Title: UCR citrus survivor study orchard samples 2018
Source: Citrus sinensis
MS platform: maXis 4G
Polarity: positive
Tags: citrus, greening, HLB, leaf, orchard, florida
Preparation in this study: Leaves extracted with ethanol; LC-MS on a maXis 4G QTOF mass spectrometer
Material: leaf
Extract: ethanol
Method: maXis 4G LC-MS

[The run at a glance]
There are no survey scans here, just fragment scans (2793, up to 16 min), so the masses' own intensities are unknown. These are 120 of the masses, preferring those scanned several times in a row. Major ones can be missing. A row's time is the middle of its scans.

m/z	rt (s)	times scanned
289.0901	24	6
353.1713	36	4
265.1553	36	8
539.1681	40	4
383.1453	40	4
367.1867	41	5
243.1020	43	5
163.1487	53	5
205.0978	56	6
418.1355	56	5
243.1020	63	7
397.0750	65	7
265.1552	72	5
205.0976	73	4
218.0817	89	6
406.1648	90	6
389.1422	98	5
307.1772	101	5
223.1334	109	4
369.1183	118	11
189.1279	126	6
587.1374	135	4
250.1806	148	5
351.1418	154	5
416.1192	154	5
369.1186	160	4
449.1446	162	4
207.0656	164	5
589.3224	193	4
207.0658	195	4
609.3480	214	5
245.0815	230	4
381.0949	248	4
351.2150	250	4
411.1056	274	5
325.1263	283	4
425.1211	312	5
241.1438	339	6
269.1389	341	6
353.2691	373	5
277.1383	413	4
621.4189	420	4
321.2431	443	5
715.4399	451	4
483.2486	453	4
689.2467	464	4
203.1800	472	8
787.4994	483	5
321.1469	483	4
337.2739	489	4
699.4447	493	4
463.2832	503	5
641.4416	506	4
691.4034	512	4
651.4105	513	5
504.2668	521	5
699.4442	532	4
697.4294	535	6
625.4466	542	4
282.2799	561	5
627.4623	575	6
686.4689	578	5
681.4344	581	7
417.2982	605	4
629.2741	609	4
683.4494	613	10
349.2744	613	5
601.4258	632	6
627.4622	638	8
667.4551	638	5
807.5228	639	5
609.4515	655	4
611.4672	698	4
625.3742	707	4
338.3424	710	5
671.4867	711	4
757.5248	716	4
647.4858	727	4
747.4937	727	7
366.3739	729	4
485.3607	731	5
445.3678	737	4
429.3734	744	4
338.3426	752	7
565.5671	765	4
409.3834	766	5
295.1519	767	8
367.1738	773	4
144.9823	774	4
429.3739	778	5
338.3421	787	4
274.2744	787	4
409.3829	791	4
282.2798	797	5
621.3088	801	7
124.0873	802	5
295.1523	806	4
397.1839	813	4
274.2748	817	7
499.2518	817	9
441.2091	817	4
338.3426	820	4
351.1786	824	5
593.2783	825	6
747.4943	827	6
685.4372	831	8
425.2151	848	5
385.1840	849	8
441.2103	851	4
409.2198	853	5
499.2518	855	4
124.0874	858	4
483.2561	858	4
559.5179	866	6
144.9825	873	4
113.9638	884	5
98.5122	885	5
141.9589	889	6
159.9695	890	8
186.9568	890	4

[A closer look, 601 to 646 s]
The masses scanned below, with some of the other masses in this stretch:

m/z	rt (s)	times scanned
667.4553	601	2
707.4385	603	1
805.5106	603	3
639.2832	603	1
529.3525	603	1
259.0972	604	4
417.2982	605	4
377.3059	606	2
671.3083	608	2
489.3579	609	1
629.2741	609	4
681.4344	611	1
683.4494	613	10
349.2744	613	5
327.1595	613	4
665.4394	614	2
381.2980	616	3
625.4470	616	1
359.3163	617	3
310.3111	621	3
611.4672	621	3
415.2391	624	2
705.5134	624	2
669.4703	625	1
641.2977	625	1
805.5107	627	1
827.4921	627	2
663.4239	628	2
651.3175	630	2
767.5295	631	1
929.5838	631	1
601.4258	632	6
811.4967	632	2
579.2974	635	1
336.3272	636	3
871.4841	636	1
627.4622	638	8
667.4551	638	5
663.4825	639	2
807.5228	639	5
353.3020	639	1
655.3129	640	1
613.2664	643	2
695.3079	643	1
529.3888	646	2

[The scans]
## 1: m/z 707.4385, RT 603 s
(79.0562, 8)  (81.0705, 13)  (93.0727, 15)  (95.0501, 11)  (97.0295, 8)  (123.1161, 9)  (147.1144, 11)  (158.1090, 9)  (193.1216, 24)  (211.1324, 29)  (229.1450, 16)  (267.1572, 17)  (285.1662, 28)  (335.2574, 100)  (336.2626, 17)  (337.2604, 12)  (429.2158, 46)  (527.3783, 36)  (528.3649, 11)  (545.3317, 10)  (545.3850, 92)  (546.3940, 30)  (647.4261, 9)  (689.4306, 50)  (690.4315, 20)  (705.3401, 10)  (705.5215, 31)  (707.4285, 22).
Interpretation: Best ion formula, uncertain: C39H63O11+. Confidence 0.57.
Fragment ions:
- m/z 81.0705 C6H9+
- m/z 95.0501 C6H7O+
- m/z 123.1161 C9H15+
- m/z 193.1216 C12H17O2+
- m/z 211.1324 C12H19O3+
- m/z 335.2574 C21H35O3+
- m/z 527.3783 C26H55O10+
- m/z 528.3649 C29H52O8+•
- m/z 545.3317 C28H49O10+
- m/z 545.3850 C33H53O6+
- m/z 546.3940 C33H54O6+•

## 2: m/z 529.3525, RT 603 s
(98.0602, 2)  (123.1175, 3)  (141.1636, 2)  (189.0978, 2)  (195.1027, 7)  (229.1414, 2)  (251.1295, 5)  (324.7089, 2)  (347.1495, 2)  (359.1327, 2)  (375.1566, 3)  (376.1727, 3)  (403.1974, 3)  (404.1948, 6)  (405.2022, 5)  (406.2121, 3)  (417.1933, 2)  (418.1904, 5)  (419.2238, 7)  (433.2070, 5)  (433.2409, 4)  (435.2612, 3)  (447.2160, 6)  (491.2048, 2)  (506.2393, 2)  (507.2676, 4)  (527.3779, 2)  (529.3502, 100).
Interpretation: Best ion formula, uncertain: C30H50NaO6+. This scan alone may not settle the call.

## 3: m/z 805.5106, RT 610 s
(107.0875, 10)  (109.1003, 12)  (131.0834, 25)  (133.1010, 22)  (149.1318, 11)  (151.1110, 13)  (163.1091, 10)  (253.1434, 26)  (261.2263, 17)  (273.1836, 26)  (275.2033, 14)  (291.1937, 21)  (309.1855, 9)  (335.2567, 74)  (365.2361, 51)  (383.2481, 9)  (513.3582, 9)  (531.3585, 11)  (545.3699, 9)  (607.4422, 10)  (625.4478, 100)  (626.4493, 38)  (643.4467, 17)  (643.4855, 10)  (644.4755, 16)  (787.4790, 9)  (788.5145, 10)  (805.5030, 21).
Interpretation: Neutral losses: C6H12O6 to 625.4478. Fragments with one fitting formula: 133.1010 C10H13+.

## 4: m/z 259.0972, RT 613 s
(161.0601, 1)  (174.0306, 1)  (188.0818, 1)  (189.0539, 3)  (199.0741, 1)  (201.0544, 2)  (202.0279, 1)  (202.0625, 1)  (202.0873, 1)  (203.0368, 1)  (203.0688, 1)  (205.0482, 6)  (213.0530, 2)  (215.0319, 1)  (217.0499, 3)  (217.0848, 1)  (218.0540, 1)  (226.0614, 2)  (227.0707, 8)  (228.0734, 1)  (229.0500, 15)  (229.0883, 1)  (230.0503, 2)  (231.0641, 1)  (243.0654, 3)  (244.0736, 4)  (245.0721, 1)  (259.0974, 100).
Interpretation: Ion C15H15O4+, likely [M+H]+ of C15H14O4; structure open. Confidence 0.91.
Possible structures for C15H14O4 [M+H]+ (probability):
- Xanthoxyletin, COc1c2c(cc3oc(=O)ccc13)OC(C)(C)C=C2, p=0.24
- 5-Methoxyseselin, COc1cc2c(c3oc(=O)ccc13)C=CC(C)(C)O2, p=0.07
- none of these, p=0.69
Fragment ions:
- m/z 161.0601 C10H9O2+ (C5H6O2 lost)
- m/z 189.0539 C11H9O3+ (C4H6O lost)
- m/z 201.0544 C12H9O3+ (C3H6O lost)
- m/z 217.0499 C12H9O4+ (C3H6 lost)
- m/z 227.0707 C14H11O3+ (CH4O lost)
- m/z 229.0500 C13H9O4+ (C2H6 lost)
- m/z 243.0654 C14H11O4+ (CH4 lost)
- m/z 244.0736 C14H12O4+•
- m/z 259.0974 C15H15O4+ (precursor)

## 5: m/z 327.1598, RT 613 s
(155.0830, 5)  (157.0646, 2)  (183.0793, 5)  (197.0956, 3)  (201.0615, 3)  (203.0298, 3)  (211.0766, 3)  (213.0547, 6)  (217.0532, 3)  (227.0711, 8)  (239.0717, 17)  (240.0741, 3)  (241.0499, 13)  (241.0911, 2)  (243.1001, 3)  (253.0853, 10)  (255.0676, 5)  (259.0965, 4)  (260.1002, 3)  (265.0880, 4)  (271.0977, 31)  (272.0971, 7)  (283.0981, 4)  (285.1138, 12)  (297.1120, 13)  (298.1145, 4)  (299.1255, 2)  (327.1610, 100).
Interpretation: Ion C20H23O4+, likely [M+H]+ of C20H22O4; structure open. Confidence 0.96.
Possible structures for C20H22O4 [M+H]+ (probability):
- Dentatin, C=CC(C)(C)c1c2c(c(OC)c3ccc(=O)oc13)C=CC(C)(C)O2, p=0.29
- C=CC(C)(C)c1c(OC)c2c(c3ccc(=O)oc13)OC(C)(C)C=C2, p=0.17
- none of these, p=0.54
Fragment ions:
- m/z 157.0646 C11H9O+
- m/z 197.0956 C14H13O+
- m/z 213.0547 C13H9O3+
- m/z 227.0711 C14H11O3+
- m/z 241.0499 C14H9O4+ (C6H14 lost)
- m/z 253.0853 C16H13O3+ (C4H10O lost)
- m/z 259.0965 C15H15O4+ (C5H8 lost)
- m/z 271.0977 C16H15O4+ (C4H8 lost)
- m/z 297.1120 C18H17O4+ (C2H6 lost)
- m/z 327.1610 C20H23O4+ (precursor)

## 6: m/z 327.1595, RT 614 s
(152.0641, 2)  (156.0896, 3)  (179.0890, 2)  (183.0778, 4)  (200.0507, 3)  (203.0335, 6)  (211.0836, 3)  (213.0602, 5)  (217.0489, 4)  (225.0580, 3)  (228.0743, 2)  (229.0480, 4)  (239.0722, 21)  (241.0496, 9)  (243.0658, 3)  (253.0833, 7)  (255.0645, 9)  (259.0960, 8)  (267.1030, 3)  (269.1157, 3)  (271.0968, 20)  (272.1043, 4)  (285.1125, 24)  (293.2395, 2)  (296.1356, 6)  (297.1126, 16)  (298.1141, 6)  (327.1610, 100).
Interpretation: Ion C20H23O4+, likely [M+H]+ of C20H22O4; structure open. Confidence 0.94.
Possible structures for C20H22O4 [M+H]+ (probability):
- Dentatin, C=CC(C)(C)c1c2c(c(OC)c3ccc(=O)oc13)C=CC(C)(C)O2, p=0.29
- C=CC(C)(C)c1c(OC)c2c(c3ccc(=O)oc13)OC(C)(C)C=C2, p=0.17
- none of these, p=0.54
Fragment ions:
- m/z 203.0335 C11H7O4+
- m/z 217.0489 C12H9O4+
- m/z 241.0496 C14H9O4+ (C6H14 lost)
- m/z 243.0658 C14H11O4+ (C6H12 lost)
- m/z 255.0645 C15H11O4+ (C5H12 lost)
- m/z 259.0960 C15H15O4+ (C5H8 lost)
- m/z 271.0968 C16H15O4+ (C4H8 lost)
- m/z 272.1043 C16H16O4+•
- m/z 285.1125 C17H17O4+ (C3H6 lost)
- m/z 297.1126 C18H17O4+ (C2H6 lost)
- m/z 327.1610 C20H23O4+ (precursor)

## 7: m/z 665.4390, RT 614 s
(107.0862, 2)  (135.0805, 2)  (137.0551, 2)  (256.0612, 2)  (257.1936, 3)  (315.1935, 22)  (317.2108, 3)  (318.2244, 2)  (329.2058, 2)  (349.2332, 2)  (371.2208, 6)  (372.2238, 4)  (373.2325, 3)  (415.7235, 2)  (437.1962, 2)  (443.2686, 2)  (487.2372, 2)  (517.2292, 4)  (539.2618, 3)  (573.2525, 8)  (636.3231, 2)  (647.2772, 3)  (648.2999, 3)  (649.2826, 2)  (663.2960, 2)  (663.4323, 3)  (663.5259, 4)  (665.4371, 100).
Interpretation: Fragments with one fitting formula: 135.0805 C9H11O+, 107.0862 C8H11+.

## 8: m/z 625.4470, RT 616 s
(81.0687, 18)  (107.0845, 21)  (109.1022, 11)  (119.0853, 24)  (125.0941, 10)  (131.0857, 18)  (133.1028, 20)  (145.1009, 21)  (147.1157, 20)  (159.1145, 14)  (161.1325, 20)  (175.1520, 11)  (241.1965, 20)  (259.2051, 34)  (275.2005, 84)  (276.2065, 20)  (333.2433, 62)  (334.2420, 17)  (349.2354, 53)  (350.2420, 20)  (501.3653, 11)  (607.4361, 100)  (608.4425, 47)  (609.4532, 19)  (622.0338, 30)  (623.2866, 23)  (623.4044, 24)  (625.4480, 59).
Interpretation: Best ion formula, uncertain: C39H61O6+. Confidence 0.89.
Fragment ions:
- m/z 109.1022 C8H13+
- m/z 119.0853 C9H11+
- m/z 131.0857 C10H11+
- m/z 145.1009 C11H13+
- m/z 161.1325 C12H17+
- m/z 259.2051 C18H27O+
- m/z 275.2005 C18H27O2+
- m/z 333.2433 C21H33O3+
- m/z 607.4361 C39H59O5+ (H2O lost)
- m/z 608.4425 C39H60O5+•
- m/z 625.4480 C39H61O6+ (precursor)

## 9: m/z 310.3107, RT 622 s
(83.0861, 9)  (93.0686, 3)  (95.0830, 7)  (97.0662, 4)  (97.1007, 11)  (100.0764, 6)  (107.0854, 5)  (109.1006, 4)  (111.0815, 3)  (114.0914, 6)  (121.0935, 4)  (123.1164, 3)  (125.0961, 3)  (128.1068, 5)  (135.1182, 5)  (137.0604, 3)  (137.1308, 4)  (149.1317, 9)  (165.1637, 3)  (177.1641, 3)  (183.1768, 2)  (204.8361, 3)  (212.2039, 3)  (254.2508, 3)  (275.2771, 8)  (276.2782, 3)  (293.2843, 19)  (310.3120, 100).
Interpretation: Probably FA 20:1 amide, C20H39NO, as [M+H]+. Confidence 0.75.
Fragment ions:
- m/z 83.0861 C6H11+
- m/z 97.1007 C7H13+
- m/z 100.0764 C5H10NO+
- m/z 107.0854 C8H11+
- m/z 109.1006 C8H13+
- m/z 111.0815 C7H11O+
- m/z 114.0914 C6H12NO+
- m/z 123.1164 C9H15+
- m/z 125.0961 C8H13O+
- m/z 128.1068 C7H14NO+
- m/z 149.1317 C11H17+
- m/z 165.1637 C12H21+
- m/z 293.2843 C20H37O+ (NH3 lost)
- m/z 310.3120 C20H40NO+ (precursor)

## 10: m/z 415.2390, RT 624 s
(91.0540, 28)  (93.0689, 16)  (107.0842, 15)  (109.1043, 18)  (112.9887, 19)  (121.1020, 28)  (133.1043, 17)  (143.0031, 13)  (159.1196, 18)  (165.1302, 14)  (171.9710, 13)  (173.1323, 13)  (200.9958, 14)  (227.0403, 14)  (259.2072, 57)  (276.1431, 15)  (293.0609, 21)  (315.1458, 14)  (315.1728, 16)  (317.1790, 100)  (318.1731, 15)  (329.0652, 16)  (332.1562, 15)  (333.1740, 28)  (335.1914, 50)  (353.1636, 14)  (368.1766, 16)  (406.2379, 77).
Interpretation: Fragments with one fitting formula: 173.1323 C13H17+, 91.0540 C7H7+. Possible markers: 91.0540 (benzyl or tropylium).

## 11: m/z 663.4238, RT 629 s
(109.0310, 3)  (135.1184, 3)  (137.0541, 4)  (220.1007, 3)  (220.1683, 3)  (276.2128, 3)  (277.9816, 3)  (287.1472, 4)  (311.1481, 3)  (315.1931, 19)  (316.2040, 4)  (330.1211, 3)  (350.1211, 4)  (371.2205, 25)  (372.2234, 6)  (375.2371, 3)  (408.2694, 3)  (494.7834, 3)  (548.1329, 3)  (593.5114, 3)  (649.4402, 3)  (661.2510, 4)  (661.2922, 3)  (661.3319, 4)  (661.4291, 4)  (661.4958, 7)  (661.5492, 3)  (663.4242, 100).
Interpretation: Best ion formula, uncertain: C39H60NaO7+.

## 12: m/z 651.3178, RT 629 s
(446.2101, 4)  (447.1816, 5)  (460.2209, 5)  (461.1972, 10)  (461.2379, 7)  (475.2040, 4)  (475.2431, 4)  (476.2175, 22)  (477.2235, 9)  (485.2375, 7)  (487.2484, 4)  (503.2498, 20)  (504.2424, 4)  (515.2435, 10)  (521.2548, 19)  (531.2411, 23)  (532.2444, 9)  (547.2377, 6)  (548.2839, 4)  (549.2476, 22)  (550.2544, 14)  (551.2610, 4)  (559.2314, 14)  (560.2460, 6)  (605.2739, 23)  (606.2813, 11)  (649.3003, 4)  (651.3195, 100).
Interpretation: Ion C38H43N4O6+, likely [M+H]+ of C38H42N4O6; structure open. Confidence 0.90.
Fragment ions:
- m/z 461.2379 C23H33N4O6+
- m/z 476.2175 C27H30N3O5+
- m/z 503.2498 C37H31N2+
- m/z 504.2424 C36H30N3+
- m/z 521.2548 C32H33N4O3+
- m/z 547.2377 C35H33NO5+•
- m/z 560.2460 C36H34NO5+ (C2H9N3O lost)
- m/z 605.2739 C36H37N4O5+ (C2H6O lost)
- m/z 651.3195 C38H43N4O6+ (precursor)

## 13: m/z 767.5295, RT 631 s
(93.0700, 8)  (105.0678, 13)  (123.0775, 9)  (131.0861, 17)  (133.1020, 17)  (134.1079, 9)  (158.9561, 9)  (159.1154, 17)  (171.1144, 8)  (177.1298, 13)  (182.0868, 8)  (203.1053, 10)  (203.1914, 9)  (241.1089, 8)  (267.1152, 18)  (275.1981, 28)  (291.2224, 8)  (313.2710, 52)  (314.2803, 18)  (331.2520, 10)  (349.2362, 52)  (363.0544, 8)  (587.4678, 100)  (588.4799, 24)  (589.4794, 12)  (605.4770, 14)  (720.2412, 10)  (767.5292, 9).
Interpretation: Neutral losses: C6H10O5 to 605.4770, C6H12O6 to 587.4678. Fragments with one fitting formula: 131.0861 C10H11+, 93.0700 C7H9+.

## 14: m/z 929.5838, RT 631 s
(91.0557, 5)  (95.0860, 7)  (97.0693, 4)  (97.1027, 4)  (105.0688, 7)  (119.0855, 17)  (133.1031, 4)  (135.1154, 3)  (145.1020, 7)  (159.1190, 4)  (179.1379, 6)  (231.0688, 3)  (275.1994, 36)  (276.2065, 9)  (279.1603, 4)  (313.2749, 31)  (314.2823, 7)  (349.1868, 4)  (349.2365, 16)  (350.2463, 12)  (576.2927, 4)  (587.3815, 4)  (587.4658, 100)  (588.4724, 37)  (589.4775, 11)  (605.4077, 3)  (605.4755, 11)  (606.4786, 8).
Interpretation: Neutral losses: C12H20O10 to 605.4755. Fragments with one fitting formula: 145.1020 C11H13+, 119.0855 C9H11+, 95.0860 C7H11+.

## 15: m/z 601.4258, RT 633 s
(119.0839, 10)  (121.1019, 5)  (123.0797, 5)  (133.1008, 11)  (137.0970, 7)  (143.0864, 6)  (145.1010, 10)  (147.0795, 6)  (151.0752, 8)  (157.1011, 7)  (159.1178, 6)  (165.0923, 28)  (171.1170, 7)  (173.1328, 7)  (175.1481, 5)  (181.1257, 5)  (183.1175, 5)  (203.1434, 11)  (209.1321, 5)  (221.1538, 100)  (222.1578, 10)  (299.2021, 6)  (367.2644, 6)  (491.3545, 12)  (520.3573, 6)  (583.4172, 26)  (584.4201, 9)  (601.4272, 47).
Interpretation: Ion formula C40H57O4+; adduct and structure open. Confidence 1.00. Class: Prenol lipids.
Fragment ions:
- m/z 121.1019 C9H13+
- m/z 123.0797 C8H11O+
- m/z 133.1008 C10H13+
- m/z 137.0970 C9H13O+
- m/z 143.0864 C11H11+
- m/z 145.1010 C11H13+
- m/z 151.0752 C9H11O2+
- m/z 157.1011 C12H13+
- m/z 159.1178 C12H15+
- m/z 171.1170 C13H15+
- m/z 173.1328 C13H17+
- m/z 175.1481 C13H19+
- m/z 183.1175 C14H15+
- m/z 203.1434 C14H19O+
- m/z 209.1321 C16H17+
- m/z 221.1538 C14H21O2+
- m/z 299.2021 C20H27O2+
- m/z 367.2644 C25H35O2+
- m/z 491.3545 C33H47O3+
- m/z 583.4172 C40H55O3+ (H2O lost)
- m/z 601.4272 C40H57O4+ (precursor)

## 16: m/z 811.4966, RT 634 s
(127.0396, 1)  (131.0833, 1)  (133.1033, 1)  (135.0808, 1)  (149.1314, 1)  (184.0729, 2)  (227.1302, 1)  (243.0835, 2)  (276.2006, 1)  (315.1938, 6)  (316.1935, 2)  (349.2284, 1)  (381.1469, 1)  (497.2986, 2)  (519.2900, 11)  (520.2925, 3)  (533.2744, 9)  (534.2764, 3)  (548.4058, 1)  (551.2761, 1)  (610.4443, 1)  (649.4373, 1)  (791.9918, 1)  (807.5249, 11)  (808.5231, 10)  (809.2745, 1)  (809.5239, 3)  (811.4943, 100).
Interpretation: Best ion formula, uncertain: C45H72NaO11+. This scan alone may not settle the call.

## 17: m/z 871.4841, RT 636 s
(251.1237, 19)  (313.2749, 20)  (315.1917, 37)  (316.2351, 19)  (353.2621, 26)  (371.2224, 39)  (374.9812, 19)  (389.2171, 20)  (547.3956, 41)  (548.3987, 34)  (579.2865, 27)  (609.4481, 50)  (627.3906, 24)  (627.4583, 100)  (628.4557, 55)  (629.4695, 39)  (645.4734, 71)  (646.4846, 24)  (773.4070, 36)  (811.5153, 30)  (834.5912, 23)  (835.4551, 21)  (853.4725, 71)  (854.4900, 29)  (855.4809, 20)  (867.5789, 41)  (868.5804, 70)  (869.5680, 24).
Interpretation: Neutral losses: H2O to 853.4725.

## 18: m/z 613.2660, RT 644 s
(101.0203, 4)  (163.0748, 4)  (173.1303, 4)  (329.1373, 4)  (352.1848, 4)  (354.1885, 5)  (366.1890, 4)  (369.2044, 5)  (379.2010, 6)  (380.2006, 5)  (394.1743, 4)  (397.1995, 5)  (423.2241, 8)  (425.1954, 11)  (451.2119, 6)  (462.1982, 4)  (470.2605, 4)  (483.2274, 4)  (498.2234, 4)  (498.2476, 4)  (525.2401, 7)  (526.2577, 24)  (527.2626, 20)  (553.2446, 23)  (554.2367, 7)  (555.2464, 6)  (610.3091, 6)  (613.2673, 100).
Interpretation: Neutral losses: C2H4O2 to 553.2446, C6H10O5 to 451.2119.

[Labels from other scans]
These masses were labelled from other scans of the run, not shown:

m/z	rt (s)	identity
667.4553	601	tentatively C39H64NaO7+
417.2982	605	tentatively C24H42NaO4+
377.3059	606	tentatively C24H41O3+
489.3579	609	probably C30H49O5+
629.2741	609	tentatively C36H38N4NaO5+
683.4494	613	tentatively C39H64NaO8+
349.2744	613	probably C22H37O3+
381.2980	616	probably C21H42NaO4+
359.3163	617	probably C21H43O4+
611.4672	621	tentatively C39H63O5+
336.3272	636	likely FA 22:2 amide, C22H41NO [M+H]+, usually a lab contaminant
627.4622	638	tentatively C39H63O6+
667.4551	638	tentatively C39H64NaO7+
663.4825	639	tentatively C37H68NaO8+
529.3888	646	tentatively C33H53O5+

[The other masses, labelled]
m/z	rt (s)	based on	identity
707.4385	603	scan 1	tentatively C39H63O11+
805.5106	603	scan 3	not assigned
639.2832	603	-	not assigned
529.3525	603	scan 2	tentatively C30H50NaO6+
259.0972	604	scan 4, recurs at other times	probably C15H14O4 [M+H]+ (perhaps background, or a peak's tail)
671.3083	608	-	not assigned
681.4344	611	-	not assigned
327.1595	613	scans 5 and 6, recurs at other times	probably C20H22O4 [M+H]+ (perhaps background, or a peak's tail)
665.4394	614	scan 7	not assigned
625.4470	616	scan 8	tentatively C39H61O6+
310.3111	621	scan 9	likely FA 20:1 amide, C20H39NO [M+H]+
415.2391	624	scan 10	not assigned
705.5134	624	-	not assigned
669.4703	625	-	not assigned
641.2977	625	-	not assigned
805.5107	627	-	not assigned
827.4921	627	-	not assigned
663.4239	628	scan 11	tentatively C39H60NaO7+
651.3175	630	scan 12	probably C38H42N4O6 [M+H]+
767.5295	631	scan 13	not assigned
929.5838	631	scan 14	not assigned
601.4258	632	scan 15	C40H57O4+
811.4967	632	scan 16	tentatively C45H72NaO11+
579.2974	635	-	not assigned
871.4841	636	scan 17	not assigned
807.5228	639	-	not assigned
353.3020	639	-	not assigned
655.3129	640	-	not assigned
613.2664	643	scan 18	not assigned
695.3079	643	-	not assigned